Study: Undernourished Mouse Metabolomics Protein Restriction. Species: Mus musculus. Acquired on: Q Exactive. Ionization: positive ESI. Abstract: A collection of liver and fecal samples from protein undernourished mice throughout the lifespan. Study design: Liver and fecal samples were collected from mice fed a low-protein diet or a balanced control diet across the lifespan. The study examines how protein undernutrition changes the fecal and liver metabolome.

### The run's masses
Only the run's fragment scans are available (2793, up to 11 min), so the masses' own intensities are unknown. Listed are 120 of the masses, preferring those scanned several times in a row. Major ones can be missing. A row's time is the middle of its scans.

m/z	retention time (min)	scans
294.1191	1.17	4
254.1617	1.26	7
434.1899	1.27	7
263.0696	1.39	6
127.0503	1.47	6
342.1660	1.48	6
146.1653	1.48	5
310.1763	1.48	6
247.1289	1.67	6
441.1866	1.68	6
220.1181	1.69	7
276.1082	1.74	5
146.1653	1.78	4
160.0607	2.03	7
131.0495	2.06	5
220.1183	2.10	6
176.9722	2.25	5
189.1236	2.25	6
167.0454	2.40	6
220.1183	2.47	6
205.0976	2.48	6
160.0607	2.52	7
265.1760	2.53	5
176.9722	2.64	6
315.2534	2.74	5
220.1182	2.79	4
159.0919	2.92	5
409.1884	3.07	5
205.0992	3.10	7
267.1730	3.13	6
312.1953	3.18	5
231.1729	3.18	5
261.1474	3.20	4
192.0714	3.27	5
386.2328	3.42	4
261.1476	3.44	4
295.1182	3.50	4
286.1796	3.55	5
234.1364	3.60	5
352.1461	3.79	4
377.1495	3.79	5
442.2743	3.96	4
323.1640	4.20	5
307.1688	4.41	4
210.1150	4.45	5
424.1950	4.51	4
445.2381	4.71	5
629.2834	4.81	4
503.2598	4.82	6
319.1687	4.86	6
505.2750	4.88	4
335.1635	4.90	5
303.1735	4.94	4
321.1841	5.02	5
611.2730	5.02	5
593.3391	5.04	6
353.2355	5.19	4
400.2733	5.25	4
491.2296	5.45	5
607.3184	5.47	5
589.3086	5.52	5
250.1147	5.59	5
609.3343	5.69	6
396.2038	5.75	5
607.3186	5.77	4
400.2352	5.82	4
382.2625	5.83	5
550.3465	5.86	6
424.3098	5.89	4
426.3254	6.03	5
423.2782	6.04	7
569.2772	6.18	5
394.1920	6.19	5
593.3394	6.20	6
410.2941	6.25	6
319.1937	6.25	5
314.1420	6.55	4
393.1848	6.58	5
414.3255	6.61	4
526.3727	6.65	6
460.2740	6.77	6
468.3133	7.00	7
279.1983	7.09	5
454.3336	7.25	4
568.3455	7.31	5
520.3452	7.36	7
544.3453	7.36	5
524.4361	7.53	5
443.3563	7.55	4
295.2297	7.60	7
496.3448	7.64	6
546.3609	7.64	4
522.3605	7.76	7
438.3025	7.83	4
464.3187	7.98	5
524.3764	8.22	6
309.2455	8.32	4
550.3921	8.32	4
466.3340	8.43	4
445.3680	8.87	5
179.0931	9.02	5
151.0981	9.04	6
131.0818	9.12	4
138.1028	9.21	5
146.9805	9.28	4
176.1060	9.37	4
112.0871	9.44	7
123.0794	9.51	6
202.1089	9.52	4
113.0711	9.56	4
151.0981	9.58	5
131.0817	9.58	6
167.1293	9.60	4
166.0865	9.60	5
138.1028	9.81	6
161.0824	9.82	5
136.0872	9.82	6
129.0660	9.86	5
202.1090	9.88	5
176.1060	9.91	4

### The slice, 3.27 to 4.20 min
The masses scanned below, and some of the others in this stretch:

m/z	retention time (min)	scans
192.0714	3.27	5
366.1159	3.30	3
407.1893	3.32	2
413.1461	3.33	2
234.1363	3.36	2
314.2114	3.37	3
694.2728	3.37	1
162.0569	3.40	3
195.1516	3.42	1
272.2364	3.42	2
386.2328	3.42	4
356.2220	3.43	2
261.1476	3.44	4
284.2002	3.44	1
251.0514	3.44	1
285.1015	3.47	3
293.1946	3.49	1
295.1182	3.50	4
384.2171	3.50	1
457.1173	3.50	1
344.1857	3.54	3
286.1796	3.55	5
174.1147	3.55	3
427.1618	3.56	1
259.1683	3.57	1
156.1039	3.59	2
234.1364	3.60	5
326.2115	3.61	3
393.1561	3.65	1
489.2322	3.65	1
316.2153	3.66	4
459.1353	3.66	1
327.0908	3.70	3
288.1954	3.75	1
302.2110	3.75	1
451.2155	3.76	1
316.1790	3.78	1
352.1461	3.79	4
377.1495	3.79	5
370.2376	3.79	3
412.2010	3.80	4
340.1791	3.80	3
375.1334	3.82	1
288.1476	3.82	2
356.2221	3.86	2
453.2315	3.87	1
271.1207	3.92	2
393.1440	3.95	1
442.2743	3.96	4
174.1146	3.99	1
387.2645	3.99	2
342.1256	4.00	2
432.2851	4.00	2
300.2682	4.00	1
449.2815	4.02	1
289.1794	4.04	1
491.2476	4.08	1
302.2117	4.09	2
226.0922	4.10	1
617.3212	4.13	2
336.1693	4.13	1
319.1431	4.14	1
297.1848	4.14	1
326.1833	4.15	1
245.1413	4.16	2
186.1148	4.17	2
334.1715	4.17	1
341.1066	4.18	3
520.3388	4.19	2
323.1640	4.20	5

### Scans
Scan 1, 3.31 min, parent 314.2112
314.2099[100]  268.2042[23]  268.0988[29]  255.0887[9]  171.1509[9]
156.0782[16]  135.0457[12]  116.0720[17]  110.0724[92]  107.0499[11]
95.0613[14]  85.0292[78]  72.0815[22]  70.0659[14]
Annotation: The ion is C15H28N3O4+.
Annotated peaks:
  70.0659 = C4H8N+
  72.0815 = C4H10N+
  85.0292 = C4H5O2+
  95.0613 = C5H7N2+
  107.0499 = C7H7O+
  110.0724 = C5H8N3+
  116.0720 = C5H10NO2+
  135.0457 = C8H7O2+
  156.0782 = C6H10N3O2+
  171.1509 = C9H19N2O+
  268.2042 = C14H26N3O2+ loss of CH2O2
  314.2099 = C15H28N3O4+ precursor

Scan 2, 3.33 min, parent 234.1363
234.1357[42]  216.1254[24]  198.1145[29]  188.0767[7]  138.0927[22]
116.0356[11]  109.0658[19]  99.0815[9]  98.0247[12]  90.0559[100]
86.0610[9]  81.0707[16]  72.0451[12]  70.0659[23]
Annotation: C10H20NO5+; most likely C10H19NO5 as [M+H]+. No structure assigned.
Annotated peaks:
  70.0659 = C4H8N+
  72.0451 = C3H6NO+
  81.0707 = C6H9+
  86.0610 = C4H8NO+
  90.0559 = C3H8NO2+
  98.0247 = C4H4NO2+
  99.0815 = C6H11O+
  109.0658 = C7H9O+
  116.0356 = C4H6NO3+
  138.0927 = C8H12NO+
  198.1145 = C10H16NO3+ loss of 2 H2O
  216.1254 = C10H18NO4+ loss of H2O
  234.1357 = C10H20NO5+ precursor
Candidates for C10H19NO5 [M+H]+, with the chance of each:
  CC(O)C(C)(C)C(O)C(=O)NCCC(=O)O: 20%
  CCC(C)(CO)C(O)C(=O)NCCC(=O)O (in silico): 10%
  CC(C)(CCO)C(O)C(=O)NCCC(=O)O: 3%
  other: 67%

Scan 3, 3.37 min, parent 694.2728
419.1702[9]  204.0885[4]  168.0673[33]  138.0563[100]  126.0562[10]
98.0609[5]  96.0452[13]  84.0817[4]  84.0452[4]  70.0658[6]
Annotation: Fragments with one fitting formula: 70.0658 C4H8N+. Ranked ion formulas (unconfirmed): C28H44N3O17+, score 0.16; C40H40NO10+, score 0.15.

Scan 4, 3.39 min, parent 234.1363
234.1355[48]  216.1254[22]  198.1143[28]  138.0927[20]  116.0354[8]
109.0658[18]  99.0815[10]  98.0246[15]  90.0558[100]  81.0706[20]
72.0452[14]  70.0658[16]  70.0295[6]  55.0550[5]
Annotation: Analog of pantothenic acid (CC(C)(CO)C(O)C(=O)NCCC(=O)O); mass difference +14.0157, +CH2. That gives C10H19NO5 ([M+H]+). Likely change: one more CH2 (methylated form or homolog). The scaffold is a hypothesis.
Annotated peaks:
  55.0550 = C4H7+
  70.0295 = C3H4NO+
  72.0452 = C3H6NO+
  81.0706 = C6H9+
  90.0558 = C3H8NO2+
  98.0246 = C4H4NO2+
  99.0815 = C6H11O+
  109.0658 = C7H9O+
  116.0354 = C4H6NO3+
  138.0927 = C8H12NO+
  198.1143 = C10H16NO3+ loss of 2 H2O
  216.1254 = C10H18NO4+ loss of H2O
  234.1355 = C10H20NO5+ precursor

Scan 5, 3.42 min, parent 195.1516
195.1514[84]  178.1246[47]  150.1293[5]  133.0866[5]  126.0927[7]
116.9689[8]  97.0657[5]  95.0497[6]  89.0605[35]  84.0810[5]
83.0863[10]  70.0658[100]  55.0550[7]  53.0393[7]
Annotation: The ion is C11H19N2O+.
Annotated peaks:
  53.0393 = C4H5+
  55.0550 = C4H7+
  70.0658 = C4H8N+
  83.0863 = C6H11+
  84.0810 = C5H10N+
  95.0497 = C6H7O+
  97.0657 = C6H9O+ loss of C5H10N2
  126.0927 = C7H12NO+ loss of C4H7N
  150.1293 = C10H16N+ loss of CH3NO
  178.1246 = C11H16NO+ loss of NH3
  195.1514 = C11H19N2O+ precursor
Candidates for C11H18N2O [M+H]+, with the chance of each:
  2-amino-N-but-3-ynylcyclohexane-1-carboxamide, C#CCCNC(=O)C1CCCCC1N: 7%
  3-amino-N-but-3-ynylcyclohexane-1-carboxamide, C#CCCNC(=O)C1CCCC(N)C1: 5%
  other: 88%

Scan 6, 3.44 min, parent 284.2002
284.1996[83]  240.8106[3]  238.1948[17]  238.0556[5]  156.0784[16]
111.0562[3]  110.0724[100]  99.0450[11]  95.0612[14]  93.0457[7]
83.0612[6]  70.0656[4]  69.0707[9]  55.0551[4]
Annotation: C14H26N3O3+; most likely C14H25N3O3 as [M+H]+. No structure assigned. Likely class: Carboxylic acids and derivatives.
Annotated peaks:
  69.0707 = C5H9+
  83.0612 = C4H7N2+
  93.0457 = C5H5N2+
  95.0612 = C5H7N2+
  99.0450 = C5H7O2+
  110.0724 = C5H8N3+
  156.0784 = C6H10N3O2+
  238.1948 = C13H24N3O+ loss of CH2O2
  284.1996 = C14H26N3O3+ precursor

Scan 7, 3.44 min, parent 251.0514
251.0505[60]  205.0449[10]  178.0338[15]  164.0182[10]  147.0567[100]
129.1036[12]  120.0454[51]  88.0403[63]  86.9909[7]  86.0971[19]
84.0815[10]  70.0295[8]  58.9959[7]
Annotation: C11H11N2O3S+; most likely C11H10N2O3S as [M+H]+. No structure assigned. This scan alone may not settle the call.
Annotated peaks:
  58.9959 = C2H3S+
  70.0295 = C3H4NO+
  86.9909 = C3H3OS+
  88.0403 = C3H6NO2+
  120.0454 = C7H6NO+
  147.0567 = C8H7N2O+
  164.0182 = C8H6NOS+ loss of C3H5NO2
  178.0338 = C9H8NOS+ loss of C2H3NO2
  205.0449 = C10H9N2OS+ loss of CH2O2
  251.0505 = C11H11N2O3S+ precursor
Candidates for C11H10N2O3S [M+H]+, with the chance of each:
  O=C(O)C1CSC2(N1)C(=O)Nc1ccccc12: 24%
  O=C(O)C1CSC2Nc3ccccc3C(=O)N21 (in silico): 8%
  other: 68%

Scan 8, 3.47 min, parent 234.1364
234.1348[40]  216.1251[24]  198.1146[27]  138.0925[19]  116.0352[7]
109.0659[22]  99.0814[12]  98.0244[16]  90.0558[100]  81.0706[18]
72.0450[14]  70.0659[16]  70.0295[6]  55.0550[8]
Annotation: C10H20NO5+; most likely C10H19NO5 as [M+H]+. No structure assigned.
Annotated peaks:
  55.0550 = C4H7+
  70.0295 = C3H4NO+
  70.0659 = C4H8N+
  72.0450 = C3H6NO+
  81.0706 = C6H9+
  90.0558 = C3H8NO2+
  98.0244 = C4H4NO2+
  99.0814 = C6H11O+
  109.0659 = C7H9O+
  116.0352 = C4H6NO3+
  138.0925 = C8H12NO+
  198.1146 = C10H16NO3+ loss of 2 H2O
  216.1251 = C10H18NO4+ loss of H2O
  234.1348 = C10H20NO5+ precursor
Candidates for C10H19NO5 [M+H]+, with the chance of each:
  CC(O)C(C)(C)C(O)C(=O)NCCC(=O)O: 20%
  CCC(C)(CO)C(O)C(=O)NCCC(=O)O (in silico): 10%
  CC(C)(CCO)C(O)C(=O)NCCC(=O)O: 3%
  other: 67%

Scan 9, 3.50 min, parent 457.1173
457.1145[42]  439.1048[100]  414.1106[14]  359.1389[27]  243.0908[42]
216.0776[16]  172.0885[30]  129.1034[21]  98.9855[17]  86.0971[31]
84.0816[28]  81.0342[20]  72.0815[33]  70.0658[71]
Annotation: [M+H]+ of C17H21N4O9P, probably flavin mononucleotide, Cc1cc2nc3c(O)nc(=O)nc-3n(CC(O)C(O)C(O)COP(=O)(O)O)c2cc1C. Likely class: Pteridines and derivatives.
Annotated peaks:
  70.0658 = C4H8N+
  72.0815 = C4H10N+
  81.0342 = C5H5O+
  84.0816 = C5H10N+
  86.0971 = C5H12N+
  129.1034 = C6H13N2O+
  172.0885 = C10H10N3+
  359.1389 = C17H19N4O5+ loss of H3PO4
  414.1106 = C16H21N3O8P+ loss of HNCO
  439.1048 = C17H20N4O8P+ loss of H2O
  457.1145 = C17H22N4O9P+ precursor
Candidates for C17H21N4O9P [M+H]+, with the chance of each:
  flavin mononucleotide, Cc1cc2nc3c(O)nc(=O)nc-3n(CC(O)C(O)C(O)COP(=O)(O)O)c2cc1C: 88%
  Cc1cc2nc3c(=O)[nH]c(=O)nc-3n(CC(O)C(OP(=O)(O)O)C(O)CO)c2cc1C: 4%
  other: 8%

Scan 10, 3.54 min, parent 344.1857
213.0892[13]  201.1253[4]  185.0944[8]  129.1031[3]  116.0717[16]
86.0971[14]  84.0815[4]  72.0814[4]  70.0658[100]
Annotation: C15H26N3O6+; most likely C15H25N3O6 as [M+H]+. No structure assigned.
Annotated peaks:
  70.0658 = C4H8N+
  84.0815 = C5H10N+
  86.0971 = C5H12N+
  116.0717 = C5H10NO2+
  185.0944 = C8H13N2O3+
  213.0892 = C9H13N2O4+
Candidates for C15H25N3O6 [M+H]+, with the chance of each:
  Ile-Asp-Pro, CCC(C)C(N)C(=O)NC(CC(=O)O)C(=O)N1CCCC1C(=O)O: 49%
  Leu-Asp-Pro, CC(C)CC(N)C(=O)NC(CC(=O)O)C(=O)N1CCCC1C(=O)O: 11%
  other: 40%

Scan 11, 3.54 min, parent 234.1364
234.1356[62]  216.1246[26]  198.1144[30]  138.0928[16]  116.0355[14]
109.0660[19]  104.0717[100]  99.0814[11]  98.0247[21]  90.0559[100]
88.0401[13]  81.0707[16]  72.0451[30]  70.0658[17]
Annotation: C10H20NO5+; most likely C10H19NO5 as [M+H]+. No structure assigned.
Annotated peaks:
  70.0658 = C4H8N+
  72.0451 = C3H6NO+
  81.0707 = C6H9+
  88.0401 = C3H6NO2+
  90.0559 = C3H8NO2+
  98.0247 = C4H4NO2+
  99.0814 = C6H11O+
  104.0717 = C4H10NO2+
  109.0660 = C7H9O+
  116.0355 = C4H6NO3+
  138.0928 = C8H12NO+
  198.1144 = C10H16NO3+ loss of 2 H2O
  216.1246 = C10H18NO4+ loss of H2O
  234.1356 = C10H20NO5+ precursor
Candidates for C10H19NO5 [M+H]+, with the chance of each:
  CC(O)C(C)(C)C(O)C(=O)NCCC(=O)O: 17%
  other: 83%

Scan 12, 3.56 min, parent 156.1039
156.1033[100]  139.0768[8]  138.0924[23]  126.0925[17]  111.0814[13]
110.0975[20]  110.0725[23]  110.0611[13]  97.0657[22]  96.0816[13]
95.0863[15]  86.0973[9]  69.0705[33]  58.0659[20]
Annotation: The ion is C8H14NO2+.
Annotated peaks:
  58.0659 = C3H8N+ loss of C5H6O2
  69.0705 = C5H9+ loss of C3H5NO2
  86.0973 = C5H12N+ loss of C3H2O2
  95.0863 = C7H11+ loss of CH3NO2
  96.0816 = C6H10N+ loss of C2H4O2
  97.0657 = C6H9O+ loss of C2H5NO
  110.0611 = C6H8NO+ loss of C2H6O
  110.0975 = C7H12N+ loss of CH2O2
  111.0814 = C7H11O+ loss of CH3NO
  126.0925 = C7H12NO+ loss of CH2O
  138.0924 = C8H12NO+ loss of H2O
  139.0768 = C8H11O2+ loss of NH3
  156.1033 = C8H14NO2+ precursor

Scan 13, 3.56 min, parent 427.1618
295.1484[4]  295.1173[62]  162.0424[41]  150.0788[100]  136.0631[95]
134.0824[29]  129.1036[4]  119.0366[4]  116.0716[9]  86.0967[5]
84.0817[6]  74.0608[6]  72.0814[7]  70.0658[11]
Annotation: C16H23N6O8+; most likely C16H22N6O8 as [M+H]+. No structure assigned. Likely class: Purine nucleosides.
Annotated peaks:
  70.0658 = C4H8N+
  72.0814 = C4H10N+
  74.0608 = C3H8NO+
  84.0817 = C5H10N+
  86.0967 = C5H12N+
  116.0716 = C5H10NO2+
  134.0824 = C5H12NO3+
  295.1173 = C11H15N6O4+
Candidates for C16H22N6O8 [M+H]+, with the chance of each:
  COC(=O)C(NC(=O)Nc1ncnc2c1ncn2C1OC(CO)C(O)C1O)C(C)O (in silico): 15%
  CCC(O)C(NC(=O)Nc1ncnc2c1ncn2C1OC(CO)C(O)C1O)C(=O)O: 6%
  CC(O)C(C(=O)O)N(C)C(=O)Nc1ncnc2c1ncn2C1OC(CO)C(O)C1O (in silico): 3%
  other: 76%

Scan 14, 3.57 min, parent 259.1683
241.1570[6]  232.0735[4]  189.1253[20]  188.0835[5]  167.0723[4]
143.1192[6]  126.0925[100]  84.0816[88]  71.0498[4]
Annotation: C12H23N2O4+; most likely C12H22N2O4 as [M+H]+. No structure assigned. Likely class: Carboxylic acids and derivatives.
Annotated peaks:
  84.0816 = C5H10N+
  126.0925 = C7H12NO+
  143.1192 = C7H15N2O+
  167.0723 = C9H11O3+
  189.1253 = C8H17N2O3+ loss of C4H6O
  241.1570 = C12H21N2O3+ loss of H2O
Candidates for C12H22N2O4 [M+H]+, with the chance of each:
  CCCC(=O)NC(CCCCNC(C)=O)C(=O)O (in silico): 20%
  CCCC(=O)NCCCCC(NC(C)=O)C(=O)O (in silico): 4%
  other: 76%

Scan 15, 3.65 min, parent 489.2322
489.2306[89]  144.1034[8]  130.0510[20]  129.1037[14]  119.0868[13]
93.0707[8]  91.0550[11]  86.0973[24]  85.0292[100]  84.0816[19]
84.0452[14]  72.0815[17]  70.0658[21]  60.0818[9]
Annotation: Fragments with one fitting formula: 130.0510 C5H8NO3+, 119.0868 C9H11+, 93.0707 C7H9+, 91.0550 C7H7+, 86.0973 C5H12N+, 85.0292 C4H5O2+, 84.0816 C5H10N+, 84.0452 C4H6NO+, 72.0815 C4H10N+, 70.0658 C4H8N+, 60.0818 C3H10N+.

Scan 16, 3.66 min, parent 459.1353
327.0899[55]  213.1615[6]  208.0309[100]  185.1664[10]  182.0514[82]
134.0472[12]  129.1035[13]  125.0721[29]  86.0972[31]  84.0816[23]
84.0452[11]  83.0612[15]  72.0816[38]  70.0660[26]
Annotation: C16H23N6O8S+; most likely C16H22N6O8S as [M+H]+. No structure assigned. Likely class: Purine nucleosides.
Annotated peaks:
  70.0660 = C4H8N+
  72.0816 = C4H10N+
  83.0612 = C4H7N2+
  84.0452 = C4H6NO+
  84.0816 = C5H10N+
  86.0972 = C5H12N+
  125.0721 = C6H9N2O+
  129.1035 = C6H13N2O+
  327.0899 = C11H15N6O4S+
Candidates for C16H22N6O8S [M+H]+, with the chance of each:
  CSc1nc(NC(=O)NC(C(=O)O)C(C)O)c2ncn(C3OC(CO)C(O)C3O)c2n1: 44%
  CSc1nc(N(C(N)=O)C(C(=O)O)C(C)O)c2ncn(C3OC(CO)C(O)C3O)c2n1: 4%
  other: 52%

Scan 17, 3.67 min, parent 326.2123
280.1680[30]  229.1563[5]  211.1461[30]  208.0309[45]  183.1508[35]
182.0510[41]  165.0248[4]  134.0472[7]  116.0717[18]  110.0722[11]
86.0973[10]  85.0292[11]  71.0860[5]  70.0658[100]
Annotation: C16H28N3O4+; most likely C16H27N3O4 as [M+H]+. No structure assigned.
Annotated peaks:
  70.0658 = C4H8N+
  71.0860 = C5H11+
  85.0292 = C4H5O2+
  86.0973 = C5H12N+
  110.0722 = C5H8N3+
  116.0717 = C5H10NO2+
  134.0472 = C4H8NO4+
  183.1508 = C10H19N2O+
  211.1461 = C11H19N2O2+
  229.1563 = C11H21N2O3+ loss of C5H7NO
  280.1680 = C14H22N3O3+ loss of C2H6O
Candidates for C16H27N3O4 [M+H]+, with the chance of each:
  Pro-Leu-Pro, CC(C)CC(NC(=O)C1CCCN1)C(=O)N1CCCC1C(=O)O: 21%
  Pro-Ile-Pro, CCC(C)C(NC(=O)C1CCCN1)C(=O)N1CCCC1C(=O)O: 18%
  other: 61%

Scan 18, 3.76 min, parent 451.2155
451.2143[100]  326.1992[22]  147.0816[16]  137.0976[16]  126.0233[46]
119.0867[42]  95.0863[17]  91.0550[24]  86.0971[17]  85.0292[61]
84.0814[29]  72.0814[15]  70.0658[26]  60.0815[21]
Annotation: Fragments with one fitting formula: 119.0867 C9H11+, 95.0863 C7H11+, 91.0550 C7H7+, 86.0971 C5H12N+, 85.0292 C4H5O2+, 84.0814 C5H10N+, 72.0814 C4H10N+, 70.0658 C4H8N+, 60.0815 C3H10N+.

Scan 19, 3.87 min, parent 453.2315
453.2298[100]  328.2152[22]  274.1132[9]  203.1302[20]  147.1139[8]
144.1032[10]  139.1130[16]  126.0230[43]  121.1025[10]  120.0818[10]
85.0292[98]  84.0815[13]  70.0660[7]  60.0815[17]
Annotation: C19H37N2O8S+; most likely C19H36N2O8S as [M+H]+. No structure assigned. Likely class: Fatty Acyls.
Annotated peaks:
  60.0815 = C3H10N+
  70.0660 = C4H8N+
  84.0815 = C5H10N+
  85.0292 = C4H5O2+
  120.0818 = C8H10N+
  121.1025 = C9H13+
  126.0230 = C2H8NO3S+
  139.1130 = C9H15O+
  144.1032 = C7H14NO2+
  147.1139 = C6H15N2O2+
  203.1302 = C10H19O4+
  274.1132 = C12H20NO4S+
  328.2152 = C17H30NO5+
  453.2298 = C19H37N2O8S+ precursor
Candidates for C19H36N2O8S [M+H]+, with the chance of each:
  C[N+](C)(C)CC(CC(=O)[O-])OC(=O)CCCCCCCCC(=O)NCCS(=O)(=O)O (in silico): 11%
  CCCCCCCC(C(=O)NCCS(=O)(=O)O)C(=O)OC(CC(=O)[O-])C[N+](C)(C)C (in silico): 4%
  other: 85%

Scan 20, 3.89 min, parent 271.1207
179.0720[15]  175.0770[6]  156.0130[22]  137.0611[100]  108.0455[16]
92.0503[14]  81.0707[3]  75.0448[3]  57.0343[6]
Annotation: C13H19O6+; most likely C13H18O6 as [M+H]+. No structure assigned.
Annotated peaks:
  57.0343 = C3H5O+
  137.0611 = C8H9O2+
  175.0770 = C11H11O2+
  179.0720 = C10H11O3+ loss of C3H8O3
Candidates for C13H18O6 [M+H]+, with the chance of each:
  COc1cc(CCC(=O)OCC(O)CO)ccc1O (in silico): 12%
  COc1cc(CCC(=O)OC(CO)CO)ccc1O (in silico): 4%
  other: 84%

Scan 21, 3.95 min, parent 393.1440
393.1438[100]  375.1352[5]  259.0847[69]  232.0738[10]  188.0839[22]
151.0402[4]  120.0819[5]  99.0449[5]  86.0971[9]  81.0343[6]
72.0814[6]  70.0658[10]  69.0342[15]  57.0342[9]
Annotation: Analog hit: Riboflavin | Cc1cc2nc3c(=O)[nH]c(=O)nc-3n(CC(O)C(O)C(O)CO)c2cc1C | [M+H]+ | delta +15.9949 | +O. Ion C17H21N4O7+, neutral C17H20N4O7. The scaffold is a hypothesis.
Annotated peaks:
  57.0342 = C3H5O+
  69.0342 = C4H5O+
  81.0343 = C5H5O+
  99.0449 = C5H7O2+
  188.0839 = C10H10N3O+
  232.0738 = C11H10N3O3+
  375.1352 = C17H19N4O6+ loss of H2O
  393.1438 = C17H21N4O7+ precursor

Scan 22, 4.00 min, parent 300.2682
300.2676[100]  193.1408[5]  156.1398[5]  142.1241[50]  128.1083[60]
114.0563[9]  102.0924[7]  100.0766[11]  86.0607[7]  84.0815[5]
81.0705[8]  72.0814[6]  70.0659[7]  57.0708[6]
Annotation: The ion is C16H34N3O2+.
Annotated peaks:
  57.0708 = C4H9+
  70.0659 = C4H8N+
  72.0814 = C4H10N+
  81.0705 = C6H9+
  84.0815 = C5H10N+
  86.0607 = C4H8NO+
  100.0766 = C5H10NO+
  102.0924 = C5H12NO+
  114.0563 = C5H8NO2+
  128.1083 = C7H14NO+
  142.1241 = C8H16NO+
  156.1398 = C9H18NO+
  300.2676 = C16H34N3O2+ precursor

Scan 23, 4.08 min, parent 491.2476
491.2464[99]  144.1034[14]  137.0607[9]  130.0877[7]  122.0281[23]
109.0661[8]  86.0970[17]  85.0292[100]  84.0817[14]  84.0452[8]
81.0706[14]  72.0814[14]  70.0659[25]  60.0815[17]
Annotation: Fragments with one fitting formula: 86.0970 C5H12N+, 85.0292 C4H5O2+, 84.0817 C5H10N+, 84.0452 C4H6NO+, 81.0706 C6H9+, 72.0814 C4H10N+, 70.0659 C4H8N+, 60.0815 C3H10N+.

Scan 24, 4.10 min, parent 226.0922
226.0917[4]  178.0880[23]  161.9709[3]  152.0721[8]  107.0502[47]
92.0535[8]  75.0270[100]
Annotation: C11H16NO2S+; most likely C11H15NO2S as [M+H]+. No structure assigned.
Annotated peaks:
  75.0270 = C3H7S+
  92.0535 = C3H10NS+
  107.0502 = C7H7O+
  152.0721 = C8H10NO2+ loss of C3H6S
  178.0880 = C10H12NO2+ loss of CH4S
  226.0917 = C11H16NO2S+ precursor
Candidates for C11H15NO2S [M+H]+, with the chance of each:
  CSCCNC(=O)Cc1ccc(O)cc1 (in silico): 22%
  other: 78%

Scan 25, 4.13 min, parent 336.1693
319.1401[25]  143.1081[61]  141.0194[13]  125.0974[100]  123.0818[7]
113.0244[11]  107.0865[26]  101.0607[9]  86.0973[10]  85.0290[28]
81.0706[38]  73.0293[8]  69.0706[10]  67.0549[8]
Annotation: C14H26NO8+; most likely C14H22O8 as [M+NH4]+. No structure assigned.
Annotated peaks:
  67.0549 = C5H7+
  69.0706 = C5H9+
  73.0293 = C3H5O2+
  81.0706 = C6H9+
  85.0290 = C4H5O2+
  101.0607 = C5H9O2+
  107.0865 = C8H11+
  113.0244 = C5H5O3+
  123.0818 = C8H11O+
  125.0974 = C8H13O+
  141.0194 = C6H5O4+
  143.1081 = C8H15O2+
  319.1401 = C14H23O8+ loss of NH3

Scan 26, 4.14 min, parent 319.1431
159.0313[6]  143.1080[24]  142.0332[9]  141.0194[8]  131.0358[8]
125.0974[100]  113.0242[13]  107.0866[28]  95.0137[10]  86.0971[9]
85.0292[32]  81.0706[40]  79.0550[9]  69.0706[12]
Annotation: Elutes with scan 25, and the two masses fit one molecule, C14H22O8, as [M+NH4]+ there and [M+H]+ here. That would make the ion C14H23O8+.
Annotated peaks:
  69.0706 = C5H9+
  79.0550 = C6H7+
  81.0706 = C6H9+
  85.0292 = C4H5O2+
  95.0137 = C5H3O2+
  107.0866 = C8H11+
  113.0242 = C5H5O3+
  125.0974 = C8H13O+
  131.0358 = C5H7O4+
  141.0194 = C6H5O4+
  143.1080 = C8H15O2+
  159.0313 = C6H7O5+

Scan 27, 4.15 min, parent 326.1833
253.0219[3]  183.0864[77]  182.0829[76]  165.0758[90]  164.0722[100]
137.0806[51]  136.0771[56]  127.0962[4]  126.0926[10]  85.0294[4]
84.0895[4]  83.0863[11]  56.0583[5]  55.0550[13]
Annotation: Ranked ion formulas (unconfirmed): C13H28NO8+, score 0.59; C17H28NO3S+, score 0.10. Assuming C13H28NO8+: fragment formulas: 183.0864 C6H15O6+, 165.0758 C6H13O5+, 164.0722 C9H10NO2+, 137.0806 C5H13O4+, 83.0863 C6H11+, 55.0550 C4H7+.

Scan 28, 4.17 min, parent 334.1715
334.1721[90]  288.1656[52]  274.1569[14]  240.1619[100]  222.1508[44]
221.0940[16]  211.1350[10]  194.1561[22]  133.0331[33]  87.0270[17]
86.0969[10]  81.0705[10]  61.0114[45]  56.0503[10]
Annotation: C15H28NO5S+; most likely C15H27NO5S as [M+H]+. No structure assigned. Likely class: Carboxylic acids and derivatives.
Annotated peaks:
  56.0503 = C3H6N+
  61.0114 = C2H5S+
  81.0705 = C6H9+
  86.0969 = C5H12N+
  87.0270 = C4H7S+
  133.0331 = C5H9O2S+
  194.1561 = C12H20NO+
  211.1350 = C12H19O3+
  222.1508 = C13H20NO2+
  240.1619 = C13H22NO3+ loss of C2H6O2S
  288.1656 = C14H26NO3S+ loss of CH2O2
  334.1721 = C15H28NO5S+ precursor
Candidates for C15H27NO5S [M+H]+, with the chance of each:
  CSCCC(NC(=O)CCCCCCCCC(=O)O)C(=O)O (in silico): 20%
  other: 80%

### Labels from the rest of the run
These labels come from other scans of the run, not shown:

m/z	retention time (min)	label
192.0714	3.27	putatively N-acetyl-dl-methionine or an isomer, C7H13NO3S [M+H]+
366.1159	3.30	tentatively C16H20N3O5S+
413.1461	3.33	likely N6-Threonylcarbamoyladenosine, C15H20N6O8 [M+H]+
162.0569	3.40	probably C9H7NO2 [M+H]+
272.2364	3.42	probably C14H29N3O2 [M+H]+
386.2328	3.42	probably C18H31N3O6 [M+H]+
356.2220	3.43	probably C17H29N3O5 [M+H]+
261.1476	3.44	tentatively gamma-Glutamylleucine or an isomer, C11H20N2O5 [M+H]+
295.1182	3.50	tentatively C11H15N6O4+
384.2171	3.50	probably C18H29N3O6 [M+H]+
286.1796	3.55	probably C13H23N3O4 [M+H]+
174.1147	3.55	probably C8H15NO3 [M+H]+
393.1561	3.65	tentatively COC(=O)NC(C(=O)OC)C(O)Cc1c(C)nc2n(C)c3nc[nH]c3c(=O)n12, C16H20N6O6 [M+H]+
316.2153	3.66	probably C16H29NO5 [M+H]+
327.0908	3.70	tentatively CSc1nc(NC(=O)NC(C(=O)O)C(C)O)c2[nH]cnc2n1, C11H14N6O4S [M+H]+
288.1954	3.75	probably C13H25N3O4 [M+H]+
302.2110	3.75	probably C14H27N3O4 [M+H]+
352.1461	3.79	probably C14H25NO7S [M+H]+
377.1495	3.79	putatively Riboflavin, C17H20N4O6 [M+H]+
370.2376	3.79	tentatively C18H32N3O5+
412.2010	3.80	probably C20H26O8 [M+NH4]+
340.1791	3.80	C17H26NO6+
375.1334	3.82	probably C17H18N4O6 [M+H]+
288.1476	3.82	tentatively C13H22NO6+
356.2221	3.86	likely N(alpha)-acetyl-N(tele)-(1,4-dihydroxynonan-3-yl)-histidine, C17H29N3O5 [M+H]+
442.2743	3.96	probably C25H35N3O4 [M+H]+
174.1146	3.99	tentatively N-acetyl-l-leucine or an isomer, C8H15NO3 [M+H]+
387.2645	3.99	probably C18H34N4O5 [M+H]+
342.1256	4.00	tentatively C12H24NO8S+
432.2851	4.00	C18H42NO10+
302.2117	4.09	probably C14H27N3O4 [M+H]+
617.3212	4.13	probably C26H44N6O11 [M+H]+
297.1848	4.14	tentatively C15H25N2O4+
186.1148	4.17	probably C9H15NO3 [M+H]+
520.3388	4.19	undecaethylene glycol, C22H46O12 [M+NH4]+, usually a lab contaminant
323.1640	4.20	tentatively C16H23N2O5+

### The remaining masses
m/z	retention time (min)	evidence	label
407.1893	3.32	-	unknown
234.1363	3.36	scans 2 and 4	probably C10H19NO5 [M+H]+
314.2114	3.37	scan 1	C15H28N3O4+
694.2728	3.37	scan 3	unknown
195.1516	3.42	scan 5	C11H19N2O+
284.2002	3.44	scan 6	probably C14H25N3O3 [M+H]+
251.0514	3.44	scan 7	probably C11H10N2O3S [M+H]+
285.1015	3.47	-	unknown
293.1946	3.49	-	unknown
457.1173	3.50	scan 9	likely flavin mononucleotide, C17H21N4O9P [M+H]+
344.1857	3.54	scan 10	probably C15H25N3O6 [M+H]+
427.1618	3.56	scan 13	probably C16H22N6O8 [M+H]+
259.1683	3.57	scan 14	probably C12H22N2O4 [M+H]+
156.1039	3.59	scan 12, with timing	probably [M+H-H2O]+ of the molecule that gives 174.1147 (C8H15NO3)
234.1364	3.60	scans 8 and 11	probably C10H19NO5 [M+H]+
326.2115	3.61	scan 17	probably C16H27N3O4 [M+H]+
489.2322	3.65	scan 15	unknown
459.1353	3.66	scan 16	probably C16H22N6O8S [M+H]+
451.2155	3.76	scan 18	unknown
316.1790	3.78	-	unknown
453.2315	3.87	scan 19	probably C19H36N2O8S [M+H]+
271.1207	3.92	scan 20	probably C13H18O6 [M+H]+
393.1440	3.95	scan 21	probably C17H20N4O7 [M+H]+
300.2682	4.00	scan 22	C16H34N3O2+
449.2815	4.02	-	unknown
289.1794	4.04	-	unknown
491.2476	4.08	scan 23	unknown
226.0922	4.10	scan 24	probably C11H15NO2S [M+H]+
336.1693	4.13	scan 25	probably C14H22O8 [M+NH4]+
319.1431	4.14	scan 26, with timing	probably [M+H]+ of the molecule that gives 336.1693 (C14H22O8)
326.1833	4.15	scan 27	unknown
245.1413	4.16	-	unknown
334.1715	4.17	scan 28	probably C15H27NO5S [M+H]+
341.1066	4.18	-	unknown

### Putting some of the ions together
- At 3.55 min, 2 masses probably come from one molecule, C8H15NO3: 174.1147 [M+H]+ and 156.1039 [M+H-H2O]+.
- At 4.13 min, 2 masses probably come from one molecule, C14H22O8: 336.1693 [M+NH4]+ and 319.1431 [M+H]+.